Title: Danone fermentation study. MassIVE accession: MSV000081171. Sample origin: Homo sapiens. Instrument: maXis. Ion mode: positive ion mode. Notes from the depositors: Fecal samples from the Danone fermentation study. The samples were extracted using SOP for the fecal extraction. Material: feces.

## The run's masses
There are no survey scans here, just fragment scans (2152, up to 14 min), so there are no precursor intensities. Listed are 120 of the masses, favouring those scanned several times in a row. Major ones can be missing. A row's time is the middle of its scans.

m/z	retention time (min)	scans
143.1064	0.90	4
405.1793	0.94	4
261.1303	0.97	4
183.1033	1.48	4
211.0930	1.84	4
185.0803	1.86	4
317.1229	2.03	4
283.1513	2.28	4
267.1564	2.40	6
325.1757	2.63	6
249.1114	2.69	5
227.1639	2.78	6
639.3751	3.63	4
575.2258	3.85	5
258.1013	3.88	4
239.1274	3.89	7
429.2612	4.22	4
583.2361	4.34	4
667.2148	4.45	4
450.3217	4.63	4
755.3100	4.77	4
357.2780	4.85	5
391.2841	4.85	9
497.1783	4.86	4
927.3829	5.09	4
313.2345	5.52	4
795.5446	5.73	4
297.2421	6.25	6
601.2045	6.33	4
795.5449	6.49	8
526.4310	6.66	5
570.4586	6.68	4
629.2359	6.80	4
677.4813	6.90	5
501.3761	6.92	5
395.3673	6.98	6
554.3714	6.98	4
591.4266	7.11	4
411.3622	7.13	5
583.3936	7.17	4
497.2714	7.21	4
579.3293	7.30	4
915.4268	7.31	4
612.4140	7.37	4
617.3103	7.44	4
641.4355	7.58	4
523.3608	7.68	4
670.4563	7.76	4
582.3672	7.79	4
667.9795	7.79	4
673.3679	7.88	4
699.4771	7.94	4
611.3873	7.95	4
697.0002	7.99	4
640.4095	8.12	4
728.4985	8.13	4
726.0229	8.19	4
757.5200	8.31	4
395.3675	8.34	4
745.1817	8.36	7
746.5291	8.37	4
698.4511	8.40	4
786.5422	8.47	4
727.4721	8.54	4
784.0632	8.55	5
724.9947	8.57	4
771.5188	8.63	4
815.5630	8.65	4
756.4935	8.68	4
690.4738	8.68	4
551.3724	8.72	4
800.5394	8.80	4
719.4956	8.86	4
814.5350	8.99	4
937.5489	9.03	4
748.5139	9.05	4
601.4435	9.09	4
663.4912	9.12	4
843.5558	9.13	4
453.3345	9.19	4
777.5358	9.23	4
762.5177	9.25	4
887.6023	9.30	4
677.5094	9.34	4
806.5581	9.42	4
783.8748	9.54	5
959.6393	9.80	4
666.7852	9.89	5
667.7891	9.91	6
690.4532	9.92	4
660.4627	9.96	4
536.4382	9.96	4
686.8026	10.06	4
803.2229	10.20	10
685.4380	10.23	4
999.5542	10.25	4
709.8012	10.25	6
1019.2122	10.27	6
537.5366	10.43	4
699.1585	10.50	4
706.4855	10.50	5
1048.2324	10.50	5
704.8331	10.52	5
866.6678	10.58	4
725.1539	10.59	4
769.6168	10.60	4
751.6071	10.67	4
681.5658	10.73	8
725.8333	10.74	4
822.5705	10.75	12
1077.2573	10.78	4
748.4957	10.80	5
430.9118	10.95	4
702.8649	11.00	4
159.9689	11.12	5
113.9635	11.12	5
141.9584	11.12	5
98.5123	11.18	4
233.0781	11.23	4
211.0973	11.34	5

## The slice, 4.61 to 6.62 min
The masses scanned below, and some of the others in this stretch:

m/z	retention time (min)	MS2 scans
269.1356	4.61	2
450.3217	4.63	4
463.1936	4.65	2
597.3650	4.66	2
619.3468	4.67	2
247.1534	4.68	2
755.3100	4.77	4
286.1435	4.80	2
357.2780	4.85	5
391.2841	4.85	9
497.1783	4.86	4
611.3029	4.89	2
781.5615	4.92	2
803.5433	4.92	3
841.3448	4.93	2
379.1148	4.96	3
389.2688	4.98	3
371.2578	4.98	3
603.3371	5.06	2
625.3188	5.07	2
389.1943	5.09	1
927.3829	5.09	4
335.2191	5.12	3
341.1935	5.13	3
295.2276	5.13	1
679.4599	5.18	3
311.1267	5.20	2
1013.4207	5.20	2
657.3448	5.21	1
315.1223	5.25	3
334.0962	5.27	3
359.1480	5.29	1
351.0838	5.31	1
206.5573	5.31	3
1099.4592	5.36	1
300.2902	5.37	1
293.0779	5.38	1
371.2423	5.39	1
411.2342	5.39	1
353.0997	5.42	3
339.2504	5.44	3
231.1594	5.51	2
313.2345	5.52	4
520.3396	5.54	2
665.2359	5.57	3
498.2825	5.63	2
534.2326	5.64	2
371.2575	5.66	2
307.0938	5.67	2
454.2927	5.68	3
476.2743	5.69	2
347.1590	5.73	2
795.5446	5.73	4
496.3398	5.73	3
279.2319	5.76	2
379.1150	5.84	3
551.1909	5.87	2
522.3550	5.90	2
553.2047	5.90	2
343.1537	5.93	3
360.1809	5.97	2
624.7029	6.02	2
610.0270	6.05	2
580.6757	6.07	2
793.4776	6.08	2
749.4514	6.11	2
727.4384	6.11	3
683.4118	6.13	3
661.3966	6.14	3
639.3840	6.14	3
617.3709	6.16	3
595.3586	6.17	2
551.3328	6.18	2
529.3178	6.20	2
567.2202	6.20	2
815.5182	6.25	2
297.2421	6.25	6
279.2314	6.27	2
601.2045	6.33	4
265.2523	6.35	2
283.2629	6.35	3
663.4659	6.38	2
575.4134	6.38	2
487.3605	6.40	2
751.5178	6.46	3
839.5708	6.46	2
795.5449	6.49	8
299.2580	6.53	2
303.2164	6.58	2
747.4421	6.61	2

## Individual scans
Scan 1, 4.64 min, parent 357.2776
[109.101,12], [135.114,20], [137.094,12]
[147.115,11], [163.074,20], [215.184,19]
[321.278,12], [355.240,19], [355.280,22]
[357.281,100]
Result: Ion formula C24H37O2+; adduct and structure open. This scan alone may not settle the call.

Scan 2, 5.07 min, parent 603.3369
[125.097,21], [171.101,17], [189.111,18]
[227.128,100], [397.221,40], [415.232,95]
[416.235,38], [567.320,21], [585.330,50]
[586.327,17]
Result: Ion formula probably C30H51O12+.
Annotated peaks:
415.232: C21H35O8+
397.221: C21H33O7+
227.128: C12H19O4+
189.111: C9H17O4+
171.101: C9H15O3+

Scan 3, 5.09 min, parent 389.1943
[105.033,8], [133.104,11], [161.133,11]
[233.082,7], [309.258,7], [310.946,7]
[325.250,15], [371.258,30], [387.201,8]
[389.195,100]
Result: Ion formula probably C20H30NaO6+. This scan alone may not settle the call.

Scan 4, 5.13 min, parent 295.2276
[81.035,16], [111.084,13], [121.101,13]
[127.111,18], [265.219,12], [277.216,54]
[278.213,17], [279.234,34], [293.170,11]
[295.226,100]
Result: Neutral losses: H2O to 277.216. Fragments with one fitting formula: 121.101 C9H13+.

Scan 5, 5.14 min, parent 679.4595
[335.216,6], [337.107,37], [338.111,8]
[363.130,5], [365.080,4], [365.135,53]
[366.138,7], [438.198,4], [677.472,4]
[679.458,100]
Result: Ion formula probably C33H68NaO12+. This ion alone may not settle the call.

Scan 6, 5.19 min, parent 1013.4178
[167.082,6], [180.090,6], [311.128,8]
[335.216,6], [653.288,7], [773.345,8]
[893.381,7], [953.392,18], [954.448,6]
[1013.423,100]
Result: Ion formula probably C46H70NaO23+. This scan alone may not settle the call. Confidence 0.81.
Annotated peaks:
1013.423: C46H70NaO23+ (precursor)
773.345: C33H57O20+
653.288: C25H49O19+
311.128: C19H19O4+

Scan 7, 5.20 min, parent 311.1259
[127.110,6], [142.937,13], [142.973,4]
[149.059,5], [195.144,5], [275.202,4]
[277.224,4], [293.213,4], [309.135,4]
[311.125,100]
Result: Unknown.

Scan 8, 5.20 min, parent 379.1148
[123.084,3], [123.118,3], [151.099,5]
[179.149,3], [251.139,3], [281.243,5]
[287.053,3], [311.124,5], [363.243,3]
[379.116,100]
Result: Ion formula probably C20H20NaO6+.

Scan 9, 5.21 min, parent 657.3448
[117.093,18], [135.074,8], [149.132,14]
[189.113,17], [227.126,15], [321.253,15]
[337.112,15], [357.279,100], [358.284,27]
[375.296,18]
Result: Ion formula probably C33H53O13+. This scan alone may not settle the call. Confidence 0.81.
Annotated peaks:
357.279: C24H37O2+
337.112: C13H21O10+
189.113: C9H17O4+
149.132: C11H17+

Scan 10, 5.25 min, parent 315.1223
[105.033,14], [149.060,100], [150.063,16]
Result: Tentatively Diethylene glycol dibenzoate, O=C(OCCOCCOC(=O)c1ccccc1)c1ccccc1 (C18H18O5, [M+H]+). Confidence 0.62.
Annotated peaks:
149.060: C9H9O2+
105.033: C7H5O+
Ranked candidates for C18H18O5 [M+H]+:
Diethylene glycol dibenzoate, O=C(OCCOCCOC(=O)c1ccccc1)c1ccccc1: 62%
something else: 38%

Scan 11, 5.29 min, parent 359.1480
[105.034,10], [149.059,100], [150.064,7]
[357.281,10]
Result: Tentatively Triethylene glycol dibenzoate, O=C(OCCOCCOCCOC(=O)c1ccccc1)c1ccccc1 (C20H22O6, [M+H]+). This scan alone may not settle the call. Confidence 0.64.
Annotated peaks:
149.059: C9H9O2+
105.034: C7H5O+
Ranked candidates for C20H22O6 [M+H]+:
Triethylene glycol dibenzoate, O=C(OCCOCCOCCOC(=O)c1ccccc1)c1ccccc1: 64%
something else: 36%

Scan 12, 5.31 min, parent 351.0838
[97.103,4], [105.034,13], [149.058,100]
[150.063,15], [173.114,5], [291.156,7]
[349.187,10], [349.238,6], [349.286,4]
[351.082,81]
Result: Ion formula probably C18H16NaO6+. This scan alone may not settle the call.

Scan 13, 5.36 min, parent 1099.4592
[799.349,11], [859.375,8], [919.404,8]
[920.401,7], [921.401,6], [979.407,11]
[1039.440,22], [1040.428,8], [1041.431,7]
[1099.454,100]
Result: Neutral losses: C2H4O2 to 1039.440.

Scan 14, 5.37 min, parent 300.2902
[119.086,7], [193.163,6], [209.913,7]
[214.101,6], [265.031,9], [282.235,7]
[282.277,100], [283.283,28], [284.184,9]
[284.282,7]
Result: Ion formula C18H38NO2+; adduct and structure open.

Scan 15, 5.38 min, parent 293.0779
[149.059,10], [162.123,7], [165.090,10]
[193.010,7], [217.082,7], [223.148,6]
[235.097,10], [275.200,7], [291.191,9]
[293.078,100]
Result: Ion formula probably C16H14NaO4+. This scan alone may not settle the call.

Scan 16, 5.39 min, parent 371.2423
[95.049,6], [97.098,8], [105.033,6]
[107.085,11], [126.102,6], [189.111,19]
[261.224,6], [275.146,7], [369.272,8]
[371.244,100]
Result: Ion formula probably C20H35O6+. This scan alone may not settle the call.

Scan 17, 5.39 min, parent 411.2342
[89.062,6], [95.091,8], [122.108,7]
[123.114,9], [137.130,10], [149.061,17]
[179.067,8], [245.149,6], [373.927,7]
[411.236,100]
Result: Ion formula probably C20H36NaO7+. This ion alone may not settle the call.

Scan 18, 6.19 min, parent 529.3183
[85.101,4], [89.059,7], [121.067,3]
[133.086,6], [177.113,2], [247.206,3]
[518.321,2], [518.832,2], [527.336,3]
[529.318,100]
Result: Ion formula probably C31H45O7+. This scan alone may not settle the call.

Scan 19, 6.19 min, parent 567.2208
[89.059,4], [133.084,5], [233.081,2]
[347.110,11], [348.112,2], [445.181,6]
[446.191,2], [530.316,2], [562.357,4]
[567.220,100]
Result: [M+Na]+ of C29H36O10; a weak lead is 10-Deacetylbaccatin III, CC(=O)OC12COC1CC(O)C1(C)C(=O)C(O)C3=C(C)C(O)CC(O)(C(OC(=O)c4ccccc4)C21)C3(C)C or something close to it. Confidence 0.52.
Annotated peaks:
567.220: C29H36NaO10+ (precursor)
446.191: C22H31NaO8+•
445.181: C22H30NaO8+
347.110: C16H20NaO7+
233.081: C13H13O4+
89.059: C4H9O2+
Ranked candidates for C29H36O10 [M+Na]+:
10-Deacetylbaccatin III, CC(=O)OC12COC1CC(O)C1(C)C(=O)C(O)C3=C(C)C(O)CC(O)(C(OC(=O)c4ccccc4)C21)C3(C)C: 50%
C=C(C)C12OC3(C)OC1C1C(O)C(C)(O)C(O)C4(O)C(O)C(C)=CC4C1(O3)C(C)C2OC(=O)c1ccccc1: 5%
something else: 45%

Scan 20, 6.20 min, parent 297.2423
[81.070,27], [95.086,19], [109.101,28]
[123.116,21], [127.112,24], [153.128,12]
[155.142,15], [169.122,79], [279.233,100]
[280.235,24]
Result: Ion formula C18H33O3+; adduct and structure open. Confidence 1.00.
Annotated peaks:
169.122: C10H17O2+
155.142: C10H19O+
153.128: C10H17O+
127.112: C8H15O+
123.116: C9H15+
109.101: C8H13+
95.086: C7H11+
81.070: C6H9+

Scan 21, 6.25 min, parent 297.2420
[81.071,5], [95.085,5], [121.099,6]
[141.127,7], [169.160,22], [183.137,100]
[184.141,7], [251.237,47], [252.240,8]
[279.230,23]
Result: Ion formula probably C18H33O3+. This scan alone may not settle the call. Confidence 0.88.
Annotated peaks:
251.237: C17H31O+ (loss of CH2O2)
183.137: C11H19O2+
169.160: C11H21O+
141.127: C9H17O+
95.085: C7H11+

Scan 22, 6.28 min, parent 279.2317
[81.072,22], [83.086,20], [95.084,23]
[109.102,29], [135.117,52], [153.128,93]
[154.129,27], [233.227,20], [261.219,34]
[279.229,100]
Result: Neutral losses: CH2O2 to 233.227. Fragments with one fitting formula: 135.117 C10H15+, 109.102 C8H13+, 83.086 C6H11+.

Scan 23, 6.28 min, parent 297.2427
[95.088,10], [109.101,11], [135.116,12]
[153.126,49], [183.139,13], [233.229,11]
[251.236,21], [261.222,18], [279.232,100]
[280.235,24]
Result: Ion C18H33O3+, likely [M+H]+ of C18H32O3; structure open. Confidence 0.82.
Annotated peaks:
279.232: C18H31O2+ (loss of H2O)
261.222: C18H29O+ (loss of 2 H2O)
251.236: C17H31O+ (loss of CH2O2)
183.139: C11H19O2+
135.116: C10H15+
109.101: C8H13+

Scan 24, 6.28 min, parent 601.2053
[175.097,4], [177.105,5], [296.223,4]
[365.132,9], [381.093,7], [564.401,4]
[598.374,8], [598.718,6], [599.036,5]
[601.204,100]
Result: Ion formula probably C32H34NaO10+. This scan alone may not settle the call.

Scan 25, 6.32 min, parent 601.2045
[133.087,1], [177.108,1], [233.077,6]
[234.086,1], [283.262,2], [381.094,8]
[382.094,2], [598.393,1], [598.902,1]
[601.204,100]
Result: Ion formula probably C32H34NaO10+. This scan alone may not settle the call. Confidence 0.74.
Annotated peaks:
601.204: C32H34NaO10+ (precursor)
381.094: C19H18NaO7+
234.086: C11H15NaO4+•
233.077: C11H14NaO4+
133.087: C6H13O3+

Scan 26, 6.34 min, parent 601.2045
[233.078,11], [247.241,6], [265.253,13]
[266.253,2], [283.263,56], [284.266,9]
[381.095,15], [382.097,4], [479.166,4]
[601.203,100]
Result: Ion formula probably C32H34NaO10+. This scan alone may not settle the call.

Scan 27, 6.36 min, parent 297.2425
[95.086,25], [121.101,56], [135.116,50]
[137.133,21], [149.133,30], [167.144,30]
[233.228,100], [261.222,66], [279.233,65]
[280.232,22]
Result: Ion C18H33O3+, likely [M+H]+ of C18H32O3; structure open. Confidence 0.81.
Annotated peaks:
279.233: C18H31O2+ (loss of H2O)
261.222: C18H29O+ (loss of 2 H2O)
149.133: C11H17+
137.133: C10H17+
135.116: C10H15+
121.101: C9H13+
95.086: C7H11+

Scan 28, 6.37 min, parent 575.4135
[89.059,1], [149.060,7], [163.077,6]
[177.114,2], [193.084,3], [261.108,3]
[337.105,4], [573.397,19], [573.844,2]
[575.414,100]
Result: Ion formula probably C29H60NaO9+. This ion alone may not settle the call.

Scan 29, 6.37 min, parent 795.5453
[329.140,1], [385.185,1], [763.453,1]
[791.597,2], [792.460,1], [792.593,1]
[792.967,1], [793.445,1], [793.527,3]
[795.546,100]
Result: Ion formula probably C39H80NaO14+. This ion alone may not settle the call.

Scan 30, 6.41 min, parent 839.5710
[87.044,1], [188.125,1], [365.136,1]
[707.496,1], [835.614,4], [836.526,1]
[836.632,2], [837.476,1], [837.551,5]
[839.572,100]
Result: Ion formula probably C41H84NaO15+. This ion alone may not settle the call.

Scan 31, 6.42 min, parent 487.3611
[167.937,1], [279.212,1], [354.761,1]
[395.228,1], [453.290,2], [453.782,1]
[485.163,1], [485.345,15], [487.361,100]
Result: Ion formula probably C25H52NaO7+. This ion alone may not settle the call.

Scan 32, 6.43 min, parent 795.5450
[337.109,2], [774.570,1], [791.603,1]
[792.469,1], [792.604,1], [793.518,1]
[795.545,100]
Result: Ion formula probably C39H80NaO14+. This ion alone may not settle the call.

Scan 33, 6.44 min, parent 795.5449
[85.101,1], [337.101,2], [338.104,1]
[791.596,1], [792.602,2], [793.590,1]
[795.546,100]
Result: Ion formula probably C39H80NaO14+. This ion alone may not settle the call.

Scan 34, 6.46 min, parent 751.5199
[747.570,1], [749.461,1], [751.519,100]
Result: Ion formula probably C37H76NaO13+. This ion alone may not settle the call.

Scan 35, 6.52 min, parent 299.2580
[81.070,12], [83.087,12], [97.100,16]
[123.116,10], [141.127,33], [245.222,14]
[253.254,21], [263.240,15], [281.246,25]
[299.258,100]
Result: Ion C18H35O3+, likely [M+H]+ of C18H34O3; structure open. Confidence 0.85.
Annotated peaks:
299.258: C18H35O3+ (precursor)
281.246: C18H33O2+ (loss of H2O)
141.127: C9H17O+
123.116: C9H15+
97.100: C7H13+
81.070: C6H9+
Ranked candidates for C18H34O3 [M+H]+:
10-Oxooctadecanoic acid, CCCCCCCCC(=O)CCCCCCCCC(=O)O: 26%
FA 18:1+1O, CCCCCCCCC1OC1CCCCCCCC(=O)O: 5%
something else: 69%

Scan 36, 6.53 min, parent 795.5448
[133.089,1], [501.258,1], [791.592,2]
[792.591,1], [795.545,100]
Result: Ion formula probably C39H80NaO14+. This ion alone may not settle the call.

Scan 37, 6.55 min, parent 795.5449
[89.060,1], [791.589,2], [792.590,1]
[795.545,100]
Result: Ion formula C39H80NaO14+; adduct and structure open. This ion alone may not settle the call.

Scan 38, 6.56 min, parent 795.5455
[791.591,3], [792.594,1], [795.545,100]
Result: Ion formula probably C39H80NaO14+. This ion alone may not settle the call.

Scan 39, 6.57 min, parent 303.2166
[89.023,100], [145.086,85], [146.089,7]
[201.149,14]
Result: [M+H]+ of C16H30O5, probably dibutyl 2-butoxybutanedioate, CCCCOC(=O)CC(OCCCC)C(=O)OCCCC. Confidence 0.72.
Annotated peaks:
201.149: C11H21O3+
145.086: C7H13O3+
89.023: C3H5O3+
Ranked candidates for C16H30O5 [M+H]+:
dibutyl 2-butoxybutanedioate, CCCCOC(=O)CC(OCCCC)C(=O)OCCCC: 72%
bis(2-methylpropyl) 2-(2-methylpropoxy)butanedioate, CC(C)COC(=O)CC(OCC(C)C)C(=O)OCC(C)C: 3%
something else: 25%

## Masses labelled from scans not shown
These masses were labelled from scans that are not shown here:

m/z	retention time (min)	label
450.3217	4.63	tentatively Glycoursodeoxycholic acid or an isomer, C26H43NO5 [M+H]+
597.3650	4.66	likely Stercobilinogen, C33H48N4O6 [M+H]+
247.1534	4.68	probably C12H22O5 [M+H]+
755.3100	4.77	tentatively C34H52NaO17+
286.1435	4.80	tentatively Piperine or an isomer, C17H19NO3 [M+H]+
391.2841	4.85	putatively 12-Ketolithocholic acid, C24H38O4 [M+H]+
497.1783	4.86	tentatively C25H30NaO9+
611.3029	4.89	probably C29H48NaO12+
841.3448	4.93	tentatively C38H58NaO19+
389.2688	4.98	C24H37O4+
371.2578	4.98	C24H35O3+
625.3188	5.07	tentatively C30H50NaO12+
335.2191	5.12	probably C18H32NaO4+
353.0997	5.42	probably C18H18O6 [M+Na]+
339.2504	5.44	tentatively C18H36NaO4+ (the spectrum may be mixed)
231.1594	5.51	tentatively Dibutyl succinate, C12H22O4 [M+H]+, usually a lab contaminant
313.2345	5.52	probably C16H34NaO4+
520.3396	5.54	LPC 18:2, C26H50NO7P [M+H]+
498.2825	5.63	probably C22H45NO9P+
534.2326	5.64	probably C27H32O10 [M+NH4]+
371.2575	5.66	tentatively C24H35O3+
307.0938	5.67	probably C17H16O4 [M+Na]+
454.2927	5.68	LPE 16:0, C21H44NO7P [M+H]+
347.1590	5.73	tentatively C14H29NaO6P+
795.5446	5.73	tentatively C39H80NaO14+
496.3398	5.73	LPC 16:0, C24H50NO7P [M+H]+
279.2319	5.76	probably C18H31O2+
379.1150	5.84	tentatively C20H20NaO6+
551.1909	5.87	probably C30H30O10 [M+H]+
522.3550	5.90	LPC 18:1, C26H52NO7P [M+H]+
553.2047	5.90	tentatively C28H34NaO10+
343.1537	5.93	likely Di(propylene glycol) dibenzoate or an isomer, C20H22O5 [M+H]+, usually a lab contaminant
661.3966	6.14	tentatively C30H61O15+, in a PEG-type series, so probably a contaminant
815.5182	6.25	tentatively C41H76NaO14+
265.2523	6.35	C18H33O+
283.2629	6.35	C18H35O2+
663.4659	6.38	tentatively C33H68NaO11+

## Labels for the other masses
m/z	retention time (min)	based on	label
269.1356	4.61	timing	probably [M+Na]+ of the molecule that gives 247.1534 (C12H22O5)
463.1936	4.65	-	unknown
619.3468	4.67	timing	probably [M+Na]+ of the molecule that gives 597.3650 (likely Stercobilinogen)
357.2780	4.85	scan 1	probably C24H37O2+
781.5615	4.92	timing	probably [2M+H]+ of the molecule that gives 391.2841 (putatively 12-Ketolithocholic acid)
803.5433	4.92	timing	probably [2M+Na]+ of the molecule that gives 391.2841 (putatively 12-Ketolithocholic acid)
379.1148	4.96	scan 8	tentatively C20H20NaO6+
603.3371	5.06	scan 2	tentatively C30H51O12+
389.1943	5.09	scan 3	tentatively C20H30NaO6+
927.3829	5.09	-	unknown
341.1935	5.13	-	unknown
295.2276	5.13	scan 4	unknown
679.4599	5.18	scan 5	tentatively C33H68NaO12+
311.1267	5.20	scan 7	unknown
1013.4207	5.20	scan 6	tentatively C46H70NaO23+
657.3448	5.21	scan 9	tentatively C33H53O13+
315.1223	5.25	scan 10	tentatively Diethylene glycol dibenzoate, C18H18O5 [M+H]+, usually a lab contaminant
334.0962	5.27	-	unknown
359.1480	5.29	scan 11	tentatively Triethylene glycol dibenzoate, C20H22O6 [M+H]+, usually a lab contaminant
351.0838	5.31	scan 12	tentatively C18H16NaO6+
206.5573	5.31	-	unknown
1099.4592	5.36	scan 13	unknown
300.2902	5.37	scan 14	probably C18H38NO2+
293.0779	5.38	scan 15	tentatively C16H14NaO4+
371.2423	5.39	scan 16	tentatively C20H35O6+
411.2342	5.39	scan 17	tentatively C20H36NaO7+
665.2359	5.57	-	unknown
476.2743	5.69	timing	probably [M+Na]+ of the molecule that gives 454.2927 (LPE 16:0)
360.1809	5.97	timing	probably [M+NH4]+ of the molecule that gives 343.1537 (likely Di(propylene glycol) dibenzoate or an isomer), usually a lab contaminant
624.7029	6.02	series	probably an ethoxylated polymer, in a series with steps of C2H4O
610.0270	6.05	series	probably an ethoxylated polymer, in a series with steps of C2H4O
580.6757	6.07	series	probably an ethoxylated polymer, in a series with steps of C2H4O
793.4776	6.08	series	probably an ethoxylated polymer, in a series with steps of C2H4O
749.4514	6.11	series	probably an ethoxylated polymer, in a series with steps of C2H4O
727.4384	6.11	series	probably an ethoxylated polymer, in a series with steps of C2H4O
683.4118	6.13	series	probably an ethoxylated polymer, in a series with steps of C2H4O
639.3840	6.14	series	probably an ethoxylated polymer, in a series with steps of C2H4O
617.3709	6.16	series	probably an ethoxylated polymer, in a series with steps of C2H4O
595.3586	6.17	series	probably an ethoxylated polymer, in a series with steps of C2H4O
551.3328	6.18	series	probably an ethoxylated polymer, in a series with steps of C2H4O
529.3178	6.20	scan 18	tentatively C31H45O7+
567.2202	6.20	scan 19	tentatively 10-Deacetylbaccatin III or an isomer, C29H36O10 [M+Na]+
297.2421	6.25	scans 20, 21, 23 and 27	probably C18H32O3 [M+H]+
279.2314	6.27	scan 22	unknown
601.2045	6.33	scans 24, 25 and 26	tentatively C32H34NaO10+
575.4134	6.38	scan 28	tentatively C29H60NaO9+
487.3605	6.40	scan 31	tentatively C25H52NaO7+
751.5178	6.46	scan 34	tentatively C37H76NaO13+
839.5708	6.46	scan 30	tentatively C41H84NaO15+
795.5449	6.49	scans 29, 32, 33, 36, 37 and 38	tentatively C39H80NaO14+
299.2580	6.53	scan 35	probably C18H34O3 [M+H]+
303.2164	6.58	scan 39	likely dibutyl 2-butoxybutanedioate, C16H30O5 [M+H]+, usually a lab contaminant
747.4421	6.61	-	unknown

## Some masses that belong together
- At 4.66 min, 2 masses probably come from one molecule, likely Stercobilinogen (C33H48N4O6): 597.3650 [M+H]+ and 619.3468 [M+Na]+.
- At 4.68 min, 2 masses probably come from one molecule, C12H22O5: 247.1534 [M+H]+ and 269.1356 [M+Na]+.
- At 4.85 min, 3 masses probably come from one molecule, putatively 12-Ketolithocholic acid (C24H38O4): 391.2841 [M+H]+, 781.5615 [2M+H]+ and 803.5433 [2M+Na]+.
- At 5.68 min, 2 masses probably come from one molecule, LPE 16:0 (C21H44NO7P): 454.2927 [M+H]+ and 476.2743 [M+Na]+.
- At 5.93 min, 2 masses probably come from one molecule, likely Di(propylene glycol) dibenzoate or an isomer (C20H22O5), usually a lab contaminant: 343.1537 [M+H]+ and 360.1809 [M+NH4]+.